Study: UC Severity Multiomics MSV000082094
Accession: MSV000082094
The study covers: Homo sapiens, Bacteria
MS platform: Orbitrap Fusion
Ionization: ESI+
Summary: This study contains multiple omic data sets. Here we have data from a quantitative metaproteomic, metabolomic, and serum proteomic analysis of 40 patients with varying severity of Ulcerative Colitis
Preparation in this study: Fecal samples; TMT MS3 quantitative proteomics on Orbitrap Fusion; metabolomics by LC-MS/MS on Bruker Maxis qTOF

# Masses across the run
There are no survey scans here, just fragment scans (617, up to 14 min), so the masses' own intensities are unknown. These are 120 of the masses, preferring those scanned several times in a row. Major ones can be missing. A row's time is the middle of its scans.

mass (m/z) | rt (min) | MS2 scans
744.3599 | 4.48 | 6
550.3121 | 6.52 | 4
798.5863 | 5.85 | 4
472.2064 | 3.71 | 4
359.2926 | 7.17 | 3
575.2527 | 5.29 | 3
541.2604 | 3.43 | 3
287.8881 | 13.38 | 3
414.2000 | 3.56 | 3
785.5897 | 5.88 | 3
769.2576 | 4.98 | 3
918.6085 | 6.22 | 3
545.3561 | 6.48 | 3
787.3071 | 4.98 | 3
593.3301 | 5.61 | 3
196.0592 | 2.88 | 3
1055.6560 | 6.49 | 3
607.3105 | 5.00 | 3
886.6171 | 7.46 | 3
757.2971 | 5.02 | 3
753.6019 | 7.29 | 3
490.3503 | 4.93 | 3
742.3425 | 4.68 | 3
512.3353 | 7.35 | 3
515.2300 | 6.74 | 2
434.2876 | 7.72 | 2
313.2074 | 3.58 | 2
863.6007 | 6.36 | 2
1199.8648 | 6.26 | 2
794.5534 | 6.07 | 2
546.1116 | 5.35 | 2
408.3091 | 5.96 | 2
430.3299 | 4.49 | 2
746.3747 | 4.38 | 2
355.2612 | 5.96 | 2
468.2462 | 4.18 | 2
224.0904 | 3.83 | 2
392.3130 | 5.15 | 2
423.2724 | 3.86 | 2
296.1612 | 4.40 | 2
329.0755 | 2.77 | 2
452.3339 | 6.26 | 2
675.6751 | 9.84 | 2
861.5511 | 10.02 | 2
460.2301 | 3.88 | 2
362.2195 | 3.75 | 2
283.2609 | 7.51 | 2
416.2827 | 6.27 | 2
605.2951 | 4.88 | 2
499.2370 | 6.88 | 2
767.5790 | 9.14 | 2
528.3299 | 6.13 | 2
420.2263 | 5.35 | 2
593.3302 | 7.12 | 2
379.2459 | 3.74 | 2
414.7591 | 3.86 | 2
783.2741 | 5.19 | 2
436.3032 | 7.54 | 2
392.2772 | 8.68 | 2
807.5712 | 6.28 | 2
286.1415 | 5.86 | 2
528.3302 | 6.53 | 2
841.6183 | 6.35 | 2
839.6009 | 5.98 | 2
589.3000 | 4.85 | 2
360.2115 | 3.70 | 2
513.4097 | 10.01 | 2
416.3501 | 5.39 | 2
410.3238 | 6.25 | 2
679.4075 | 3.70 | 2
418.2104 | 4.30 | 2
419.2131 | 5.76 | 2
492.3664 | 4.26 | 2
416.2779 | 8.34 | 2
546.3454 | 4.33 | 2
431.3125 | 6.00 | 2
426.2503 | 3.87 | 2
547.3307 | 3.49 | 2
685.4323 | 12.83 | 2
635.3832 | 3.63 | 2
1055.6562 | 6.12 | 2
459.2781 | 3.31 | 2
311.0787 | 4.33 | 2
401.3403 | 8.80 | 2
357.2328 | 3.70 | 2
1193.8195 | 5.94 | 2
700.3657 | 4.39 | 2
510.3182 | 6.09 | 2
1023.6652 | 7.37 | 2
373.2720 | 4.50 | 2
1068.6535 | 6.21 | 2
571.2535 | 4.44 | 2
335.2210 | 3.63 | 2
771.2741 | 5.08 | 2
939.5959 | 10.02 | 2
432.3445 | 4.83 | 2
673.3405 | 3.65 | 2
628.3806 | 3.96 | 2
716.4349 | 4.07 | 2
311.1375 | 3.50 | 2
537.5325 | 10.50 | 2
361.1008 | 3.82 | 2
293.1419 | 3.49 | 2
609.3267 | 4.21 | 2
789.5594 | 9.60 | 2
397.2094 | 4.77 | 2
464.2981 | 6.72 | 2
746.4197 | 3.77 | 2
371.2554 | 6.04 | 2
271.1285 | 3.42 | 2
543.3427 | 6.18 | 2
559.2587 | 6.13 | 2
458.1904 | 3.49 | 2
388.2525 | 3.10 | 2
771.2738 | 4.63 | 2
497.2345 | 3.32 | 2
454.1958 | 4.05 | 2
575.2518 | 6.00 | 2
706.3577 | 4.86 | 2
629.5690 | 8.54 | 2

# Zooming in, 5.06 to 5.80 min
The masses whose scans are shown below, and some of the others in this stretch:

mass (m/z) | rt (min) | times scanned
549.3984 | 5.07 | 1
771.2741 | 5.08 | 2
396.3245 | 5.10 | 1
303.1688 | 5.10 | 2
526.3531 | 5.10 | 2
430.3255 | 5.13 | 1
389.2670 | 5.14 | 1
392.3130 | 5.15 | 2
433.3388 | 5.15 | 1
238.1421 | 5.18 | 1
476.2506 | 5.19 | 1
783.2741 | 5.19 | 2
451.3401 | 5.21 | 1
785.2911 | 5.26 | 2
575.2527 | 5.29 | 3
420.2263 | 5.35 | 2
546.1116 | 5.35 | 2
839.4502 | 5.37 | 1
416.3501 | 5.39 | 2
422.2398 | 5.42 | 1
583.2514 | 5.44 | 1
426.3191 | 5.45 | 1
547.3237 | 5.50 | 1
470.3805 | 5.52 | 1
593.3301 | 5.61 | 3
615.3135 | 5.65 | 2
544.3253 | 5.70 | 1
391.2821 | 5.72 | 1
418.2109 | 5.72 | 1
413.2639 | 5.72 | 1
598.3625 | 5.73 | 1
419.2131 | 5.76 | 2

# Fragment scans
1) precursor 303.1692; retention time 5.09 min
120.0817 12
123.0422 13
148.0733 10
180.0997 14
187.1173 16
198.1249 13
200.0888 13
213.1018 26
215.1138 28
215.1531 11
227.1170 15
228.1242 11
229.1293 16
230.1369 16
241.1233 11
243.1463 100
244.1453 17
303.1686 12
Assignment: Tentative composition C17H23N2O3+. Confidence 0.68.
Fragment ions:
  180.0997 C10H14NO2+
  213.1018 C13H13N2O+ (C4H10O2 lost)
  215.1531 C14H19N2+ (C3H4O3 lost)
  227.1170 C14H15N2O+ (C3H8O2 lost)
  228.1242 C14H16N2O+•
  243.1463 C15H19N2O+ (C2H4O2 lost)
  244.1453 C16H20O2+•
  303.1686 C17H23N2O3+ precursor

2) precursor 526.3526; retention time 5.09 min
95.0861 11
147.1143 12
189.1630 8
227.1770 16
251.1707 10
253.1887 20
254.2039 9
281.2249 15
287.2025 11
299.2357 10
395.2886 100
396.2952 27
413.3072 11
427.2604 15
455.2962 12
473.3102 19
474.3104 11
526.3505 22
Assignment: Fragments with one fitting formula: 95.0861 C7H11+.

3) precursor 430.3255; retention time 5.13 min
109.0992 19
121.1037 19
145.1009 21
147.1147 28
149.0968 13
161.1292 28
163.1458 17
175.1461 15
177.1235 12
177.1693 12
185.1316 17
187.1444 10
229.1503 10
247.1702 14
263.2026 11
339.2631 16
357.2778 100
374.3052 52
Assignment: Precursor loses C3H9NO2 to 339.2631. Fragments with one fitting formula: 145.1009 C11H13+.

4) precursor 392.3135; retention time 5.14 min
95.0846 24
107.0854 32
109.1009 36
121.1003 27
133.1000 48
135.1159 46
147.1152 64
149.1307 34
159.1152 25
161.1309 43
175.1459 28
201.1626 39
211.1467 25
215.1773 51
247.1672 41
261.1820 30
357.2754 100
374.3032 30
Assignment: The ion is C24H42NO3+. Confidence 0.91. Likely class: Steroids and steroid derivatives. This scan alone may not settle the call.
Fragment ions:
  95.0846 C7H11+
  107.0854 C8H11+
  109.1009 C8H13+
  121.1003 C9H13+
  133.1000 C10H13+
  135.1159 C10H15+
  147.1152 C11H15+
  149.1307 C11H17+
  159.1152 C12H15+
  161.1309 C12H17+
  201.1626 C15H21+
  211.1467 C16H19+
  215.1773 C16H23+
  247.1672 C16H23O2+
  261.1820 C17H25O2+
  357.2754 C24H37O2+ (H2O + NH3 lost)
  374.3032 C24H40NO2+ (H2O lost)

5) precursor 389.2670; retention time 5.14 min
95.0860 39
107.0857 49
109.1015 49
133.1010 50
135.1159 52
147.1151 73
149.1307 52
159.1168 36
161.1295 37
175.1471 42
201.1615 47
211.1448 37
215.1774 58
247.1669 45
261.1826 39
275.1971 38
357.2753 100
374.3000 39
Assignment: The ion is C24H37O4+. Confidence 1.00.
Fragment ions:
  95.0860 C7H11+
  107.0857 C8H11+
  109.1015 C8H13+
  133.1010 C10H13+
  135.1159 C10H15+
  147.1151 C11H15+
  149.1307 C11H17+
  159.1168 C12H15+
  175.1471 C13H19+
  201.1615 C15H21+
  215.1774 C16H23+
  247.1669 C16H23O2+
  261.1826 C17H25O2+
  275.1971 C18H27O2+

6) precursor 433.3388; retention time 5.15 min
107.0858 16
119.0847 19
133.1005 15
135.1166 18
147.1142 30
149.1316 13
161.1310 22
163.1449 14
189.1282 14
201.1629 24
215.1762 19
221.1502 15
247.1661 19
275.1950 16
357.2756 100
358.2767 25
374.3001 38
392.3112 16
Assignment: Tentative composition C26H45N2O3+. Another ion of the same compound would help confirm this. Confidence 0.87.
Fragment ions:
  107.0858 C8H11+
  119.0847 C9H11+
  133.1005 C10H13+
  135.1166 C10H15+
  149.1316 C11H17+
  161.1310 C12H17+
  201.1629 C15H21+
  357.2756 C24H37O2+ (C2H8N2O lost)
  392.3112 C24H42NO3+ (C2H3N lost)

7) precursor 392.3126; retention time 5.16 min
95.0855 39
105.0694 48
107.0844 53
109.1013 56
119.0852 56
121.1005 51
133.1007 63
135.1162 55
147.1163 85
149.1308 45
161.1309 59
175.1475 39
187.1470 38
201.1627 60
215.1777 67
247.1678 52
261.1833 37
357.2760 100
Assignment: The ion is C24H42NO3+. Confidence 0.93. Likely class: Steroids and steroid derivatives.
Fragment ions:
  95.0855 C7H11+
  105.0694 C8H9+
  107.0844 C8H11+
  109.1013 C8H13+
  119.0852 C9H11+
  121.1005 C9H13+
  133.1007 C10H13+
  135.1162 C10H15+
  147.1163 C11H15+
  149.1308 C11H17+
  161.1309 C12H17+
  175.1475 C13H19+
  187.1470 C14H19+
  201.1627 C15H21+
  215.1777 C16H23+
  247.1678 C16H23O2+
  261.1833 C17H25O2+
  357.2760 C24H37O2+ (H2O + NH3 lost)

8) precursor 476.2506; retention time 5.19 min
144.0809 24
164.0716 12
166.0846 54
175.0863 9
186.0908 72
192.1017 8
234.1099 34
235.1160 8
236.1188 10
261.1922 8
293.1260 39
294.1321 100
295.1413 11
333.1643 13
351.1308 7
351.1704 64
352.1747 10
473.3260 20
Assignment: Fragments with one fitting formula: 144.0809 C10H10N+.

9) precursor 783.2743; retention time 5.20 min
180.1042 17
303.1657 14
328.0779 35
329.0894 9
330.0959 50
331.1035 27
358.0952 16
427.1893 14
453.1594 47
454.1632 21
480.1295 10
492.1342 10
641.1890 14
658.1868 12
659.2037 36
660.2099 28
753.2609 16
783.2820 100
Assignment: Precursor loses CH2O to 753.2609.

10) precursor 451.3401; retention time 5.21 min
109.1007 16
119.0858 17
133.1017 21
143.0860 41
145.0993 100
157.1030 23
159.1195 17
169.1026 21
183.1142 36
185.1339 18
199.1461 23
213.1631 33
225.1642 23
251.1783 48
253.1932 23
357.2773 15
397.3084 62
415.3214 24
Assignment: The ion is C27H47O5+. Confidence 1.00.
Fragment ions:
  109.1007 C8H13+
  119.0858 C9H11+
  133.1017 C10H13+
  143.0860 C11H11+
  145.0993 C11H13+
  199.1461 C15H19+
  213.1631 C16H21+
  225.1642 C17H21+
  357.2773 C24H37O2+
  397.3084 C27H41O2+ (3 H2O lost)
  415.3214 C27H43O3+ (2 H2O lost)

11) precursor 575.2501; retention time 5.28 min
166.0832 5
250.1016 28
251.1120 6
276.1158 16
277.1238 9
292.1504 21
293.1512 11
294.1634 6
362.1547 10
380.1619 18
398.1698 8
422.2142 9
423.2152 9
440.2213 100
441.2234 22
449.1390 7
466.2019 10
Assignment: Formula C33H35FN2O6, ion [M+H]+. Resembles para-Hydroxyatorvastatin (CC(C)c1c(C(=O)Nc2ccc(O)cc2)c(-c2ccccc2)c(-c2ccc(F)cc2)n1CCC(O)CC(O)CC(=O)O) but not peak for peak; possibly an isomer. The spectrum does not separate it from ortho-Hydroxyatorvastatin (CC(C)c1c(C(=O)Nc2ccccc2O)c(-c2ccccc2)c(-c2ccc(F)cc2)n1CCC(O)CC(O)CC(=O)O).
Fragment ions:
  250.1016 C17H13FN+
  276.1158 C19H15FN+
  292.1504 C20H19FN+
  294.1634 C20H21FN+

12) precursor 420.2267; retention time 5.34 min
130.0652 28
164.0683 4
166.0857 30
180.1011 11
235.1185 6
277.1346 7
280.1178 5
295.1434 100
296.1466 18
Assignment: Tentative composition C25H30N3O3+. Confidence 0.61.
Fragment ions:
  130.0652 C9H8N+
  166.0857 C9H12NO2+
  180.1011 C10H14NO2+
  295.1434 C18H19N2O2+

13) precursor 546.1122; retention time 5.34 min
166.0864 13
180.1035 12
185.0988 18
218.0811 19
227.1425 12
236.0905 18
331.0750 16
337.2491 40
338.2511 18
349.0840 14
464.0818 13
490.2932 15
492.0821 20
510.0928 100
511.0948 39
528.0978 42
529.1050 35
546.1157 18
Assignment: Ion C27H20N3O10+, likely [M+H]+ of C27H19N3O10; structure open. Confidence 0.89.
Fragment ions:
  218.0811 C12H12NO3+
  492.0821 C27H14N3O7+ (3 H2O lost)
  510.0928 C27H16N3O8+ (2 H2O lost)
  528.0978 C27H18N3O9+ (H2O lost)
  529.1050 C27H19N3O9+•
  546.1157 C27H20N3O10+ precursor

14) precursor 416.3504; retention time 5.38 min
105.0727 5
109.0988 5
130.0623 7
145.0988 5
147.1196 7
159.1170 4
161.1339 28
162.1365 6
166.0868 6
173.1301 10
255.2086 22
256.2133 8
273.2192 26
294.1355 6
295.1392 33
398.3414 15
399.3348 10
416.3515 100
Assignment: The ion is C27H46NO2+. This scan alone may not settle the call.

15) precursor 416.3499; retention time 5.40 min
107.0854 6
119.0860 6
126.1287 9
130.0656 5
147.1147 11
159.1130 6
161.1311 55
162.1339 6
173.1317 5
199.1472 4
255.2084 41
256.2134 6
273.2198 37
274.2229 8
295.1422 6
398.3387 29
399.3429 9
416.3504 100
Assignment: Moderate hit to Tomatidine, CC1CCC2(NC1)OC1CC3C4CCC5CC(O)CCC5(C)C4CCC3(C)C1C2C; C27H45NO2 as [M+H]+. The formula is firmer than the structure. Class: Steroids and steroid derivatives.
Fragment ions:
  107.0854 C8H11+
  161.1311 C12H17+
  255.2084 C19H27+
  273.2198 C19H29O+
  398.3387 C27H44NO+ (H2O lost)
  416.3504 C27H46NO2+ precursor

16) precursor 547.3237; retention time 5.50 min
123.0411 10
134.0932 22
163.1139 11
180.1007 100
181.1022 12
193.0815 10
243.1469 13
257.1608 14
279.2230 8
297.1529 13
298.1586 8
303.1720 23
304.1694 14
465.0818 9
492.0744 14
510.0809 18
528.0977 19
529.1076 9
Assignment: Tentative composition C32H43N4O4+. This scan alone may not settle the call. Confidence 0.67.
Fragment ions:
  123.0411 C5H5N3O+•
  180.1007 C10H14NO2+
  243.1469 C15H19N2O+
  257.1608 C11H21N4O3+
  297.1529 C13H21N4O4+
  298.1586 C22H20N+
  303.1720 C22H23O+
  304.1694 C21H22NO+

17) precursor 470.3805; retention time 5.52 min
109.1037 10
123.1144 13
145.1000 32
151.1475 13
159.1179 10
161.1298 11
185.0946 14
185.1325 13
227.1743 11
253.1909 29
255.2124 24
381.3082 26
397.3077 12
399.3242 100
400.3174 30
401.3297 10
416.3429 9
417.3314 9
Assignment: Tentative composition C27H52NO5+. Confidence 0.80. Likely class: Steroids and steroid derivatives.
Fragment ions:
  145.1000 C11H13+
  151.1475 C11H19+
  185.0946 C13H13O+
  185.1325 C14H17+
  399.3242 C27H43O2+
  400.3174 C26H42NO2+
  417.3314 C27H45O3+ (2 H2O + NH3 lost)

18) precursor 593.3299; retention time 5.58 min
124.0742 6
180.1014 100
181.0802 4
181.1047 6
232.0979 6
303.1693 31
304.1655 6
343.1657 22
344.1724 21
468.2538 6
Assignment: Tentatively Urobilinogen, CCC1=C(C)C(Cc2[nH]c(Cc3[nH]c(CC4NC(=O)C(C)=C4CC)c(C)c3CCC(=O)O)c(CCC(=O)O)c2C)NC1=O (C33H44N4O6, [M+H]+). Confidence 0.61. Likely class: Tetrapyrroles and derivatives.
Candidates for C33H44N4O6 [M+H]+, with the chance of each:
  Urobilinogen, CCC1=C(C)C(Cc2[nH]c(Cc3[nH]c(CC4NC(=O)C(C)=C4CC)c(C)c3CCC(=O)O)c(CCC(=O)O)c2C)NC1=O (0.61)
  CCC1=C(C)C(Cc2[nH]c(Cc3[nH]c(CC4NC(=O)C(CC)=C4C)c(C)c3CCC(=O)O)c(CCC(=O)O)c2C)NC1=O (0.06)
  other (0.33)
Fragment ions:
  124.0742 C7H10NO+
  180.1014 C10H14NO2+
  181.0802 C5H13N2O5+
  303.1693 C17H23N2O3+
  344.1724 C22H22N3O+
  468.2538 C31H34NO3+

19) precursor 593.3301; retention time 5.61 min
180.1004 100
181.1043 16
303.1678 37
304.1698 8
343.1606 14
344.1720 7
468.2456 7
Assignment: Tentatively Urobilinogen, CCC1=C(C)C(Cc2[nH]c(Cc3[nH]c(CC4NC(=O)C(C)=C4CC)c(C)c3CCC(=O)O)c(CCC(=O)O)c2C)NC1=O (C33H44N4O6, [M+H]+). Confidence 0.65.
Candidates for C33H44N4O6 [M+H]+, with the chance of each:
  Urobilinogen, CCC1=C(C)C(Cc2[nH]c(Cc3[nH]c(CC4NC(=O)C(C)=C4CC)c(C)c3CCC(=O)O)c(CCC(=O)O)c2C)NC1=O (0.65)
  CCC1=C(C)C(Cc2[nH]c(Cc3[nH]c(CC4NC(=O)C(CC)=C4C)c(C)c3CCC(=O)O)c(CCC(=O)O)c2C)NC1=O (0.06)
  other (0.29)
Fragment ions:
  180.1004 C10H14NO2+
  303.1678 C17H23N2O3+
  343.1606 C14H23N4O6+
  468.2456 C26H34N3O5+

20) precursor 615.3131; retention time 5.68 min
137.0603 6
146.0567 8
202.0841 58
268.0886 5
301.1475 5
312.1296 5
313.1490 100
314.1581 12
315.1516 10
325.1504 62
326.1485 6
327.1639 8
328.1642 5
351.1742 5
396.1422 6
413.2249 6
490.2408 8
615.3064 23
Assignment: Elutes with scan 18, and together they fit one molecule, C33H44N4O6, as [M+H]+ there and [M+Na]+ here. So this ion is probably C33H44N4NaO6+.
Candidates for C33H44N4O6 [M+Na]+, with the chance of each:
  Urobilinogen, CCC1=C(C)C(Cc2[nH]c(Cc3[nH]c(CC4NC(=O)C(C)=C4CC)c(C)c3CCC(=O)O)c(CCC(=O)O)c2C)NC1=O (0.46)
  other (0.54)
Fragment ions:
  137.0603 C8H9O2+
  146.0567 C7H9NNaO+
  268.0886 C9H15N3NaO5+
  312.1296 C15H19N3NaO3+
  615.3064 C33H44N4NaO6+ precursor

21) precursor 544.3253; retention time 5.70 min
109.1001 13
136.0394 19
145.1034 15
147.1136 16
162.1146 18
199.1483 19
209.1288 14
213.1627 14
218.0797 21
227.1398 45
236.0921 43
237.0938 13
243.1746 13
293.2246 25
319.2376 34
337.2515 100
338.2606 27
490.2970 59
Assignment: Ion C31H46NO7+, likely [M+H]+ of C31H45NO7; structure open. Confidence 0.95. Likely class: Steroids and steroid derivatives.
Candidates for C31H45NO7 [M+H]+, with the chance of each:
  CC(CCC(=O)Nc1ccc(O)c(C(=O)O)c1)C1CCC2C3C(O)CC4CC(O)CCC4(C)C3CC(O)C12C (in silico) (0.19)
  other (0.81)
Fragment ions:
  109.1001 C8H13+
  136.0394 C7H6NO2+
  199.1483 C15H19+
  213.1627 C16H21+
  218.0797 C12H12NO3+
  236.0921 C12H14NO4+
  243.1746 C17H23O+
  293.2246 C22H29+
  337.2515 C24H33O+
  338.2606 C24H34O+•

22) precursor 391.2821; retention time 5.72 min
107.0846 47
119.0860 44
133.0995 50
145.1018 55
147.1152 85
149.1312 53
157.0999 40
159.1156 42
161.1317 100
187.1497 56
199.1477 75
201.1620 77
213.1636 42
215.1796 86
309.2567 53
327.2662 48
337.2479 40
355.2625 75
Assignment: Putatively 12-Ketolithocholic acid (C24H38O4, [M+H]+): CC(CCC(=O)O)C1CCC2C3CCC4CC(O)CCC4(C)C3CC(=O)C12C. Class: Steroids and steroid derivatives.
Fragment ions:
  107.0846 C8H11+
  119.0860 C9H11+
  133.0995 C10H13+
  147.1152 C11H15+
  149.1312 C11H17+
  157.0999 C12H13+
  159.1156 C12H15+
  161.1317 C12H17+
  199.1477 C15H19+
  201.1620 C15H21+
  213.1636 C16H21+
  215.1796 C16H23+
  309.2567 C23H33+
  327.2662 C23H35O+ (CH2O2 + H2O lost)
  355.2625 C24H35O2+ (2 H2O lost)

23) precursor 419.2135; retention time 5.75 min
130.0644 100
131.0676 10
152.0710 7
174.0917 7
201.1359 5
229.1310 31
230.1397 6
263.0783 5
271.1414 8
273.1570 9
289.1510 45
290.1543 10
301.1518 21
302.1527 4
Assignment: Ion C25H28N3O3+, likely [M+H]+ of C25H27N3O3; structure open. The selected precursor is its M+1 isotope peak. Confidence 0.71.

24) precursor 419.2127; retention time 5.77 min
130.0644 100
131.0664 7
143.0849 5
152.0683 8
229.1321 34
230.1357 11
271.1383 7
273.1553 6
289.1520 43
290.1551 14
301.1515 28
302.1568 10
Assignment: Ion C25H28N3O3+, likely [M+H]+ of C25H27N3O3; structure open. The selected precursor is its M+1 isotope peak. Confidence 0.74.

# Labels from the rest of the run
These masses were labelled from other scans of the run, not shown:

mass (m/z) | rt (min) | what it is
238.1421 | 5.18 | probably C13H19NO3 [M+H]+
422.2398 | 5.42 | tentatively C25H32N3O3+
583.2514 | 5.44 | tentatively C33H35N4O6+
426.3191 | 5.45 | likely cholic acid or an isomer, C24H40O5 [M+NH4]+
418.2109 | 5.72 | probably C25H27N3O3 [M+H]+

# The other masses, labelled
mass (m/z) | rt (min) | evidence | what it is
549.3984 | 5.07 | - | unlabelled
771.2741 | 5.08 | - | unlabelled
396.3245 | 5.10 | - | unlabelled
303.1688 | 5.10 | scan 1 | tentatively C17H23N2O3+
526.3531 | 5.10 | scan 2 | unlabelled
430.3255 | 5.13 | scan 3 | unlabelled
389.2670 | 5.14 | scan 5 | C24H37O4+
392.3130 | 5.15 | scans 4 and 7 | probably C24H42NO3+
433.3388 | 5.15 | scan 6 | tentatively C26H45N2O3+
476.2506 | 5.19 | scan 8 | unlabelled
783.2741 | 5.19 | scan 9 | unlabelled
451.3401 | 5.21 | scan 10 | C27H47O5+
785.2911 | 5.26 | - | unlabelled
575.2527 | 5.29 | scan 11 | tentatively para-Hydroxyatorvastatin or an isomer, C33H35FN2O6 [M+H]+
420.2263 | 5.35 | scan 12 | tentatively C25H30N3O3+
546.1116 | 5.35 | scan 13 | probably C27H19N3O10 [M+H]+
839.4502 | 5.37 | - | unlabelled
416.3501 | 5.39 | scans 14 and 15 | tentatively Tomatidine or an isomer, C27H45NO2 [M+H]+
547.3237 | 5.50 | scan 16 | tentatively C32H43N4O4+
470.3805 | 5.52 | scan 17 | tentatively C27H52NO5+
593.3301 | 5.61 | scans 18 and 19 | tentatively Urobilinogen, C33H44N4O6 [M+H]+
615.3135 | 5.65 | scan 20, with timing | probably [M+Na]+ of the molecule that gives 593.3301 (tentatively Urobilinogen)
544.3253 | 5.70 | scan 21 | probably C31H45NO7 [M+H]+
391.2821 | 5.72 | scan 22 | putatively 12-Ketolithocholic acid, C24H38O4 [M+H]+
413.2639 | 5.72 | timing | probably [M+Na]+ of the molecule that gives 391.2821 (putatively 12-Ketolithocholic acid)
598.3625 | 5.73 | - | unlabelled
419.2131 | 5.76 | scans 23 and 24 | perhaps an isotope peak of C25H28N3O3+

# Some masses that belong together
- At 5.61 min, 2 masses probably come from one molecule, tentatively Urobilinogen (C33H44N4O6): 593.3301 [M+H]+ and 615.3135 [M+Na]+.
- At 5.72 min, 2 masses probably come from one molecule, putatively 12-Ketolithocholic acid (C24H38O4): 391.2821 [M+H]+ and 413.2639 [M+Na]+.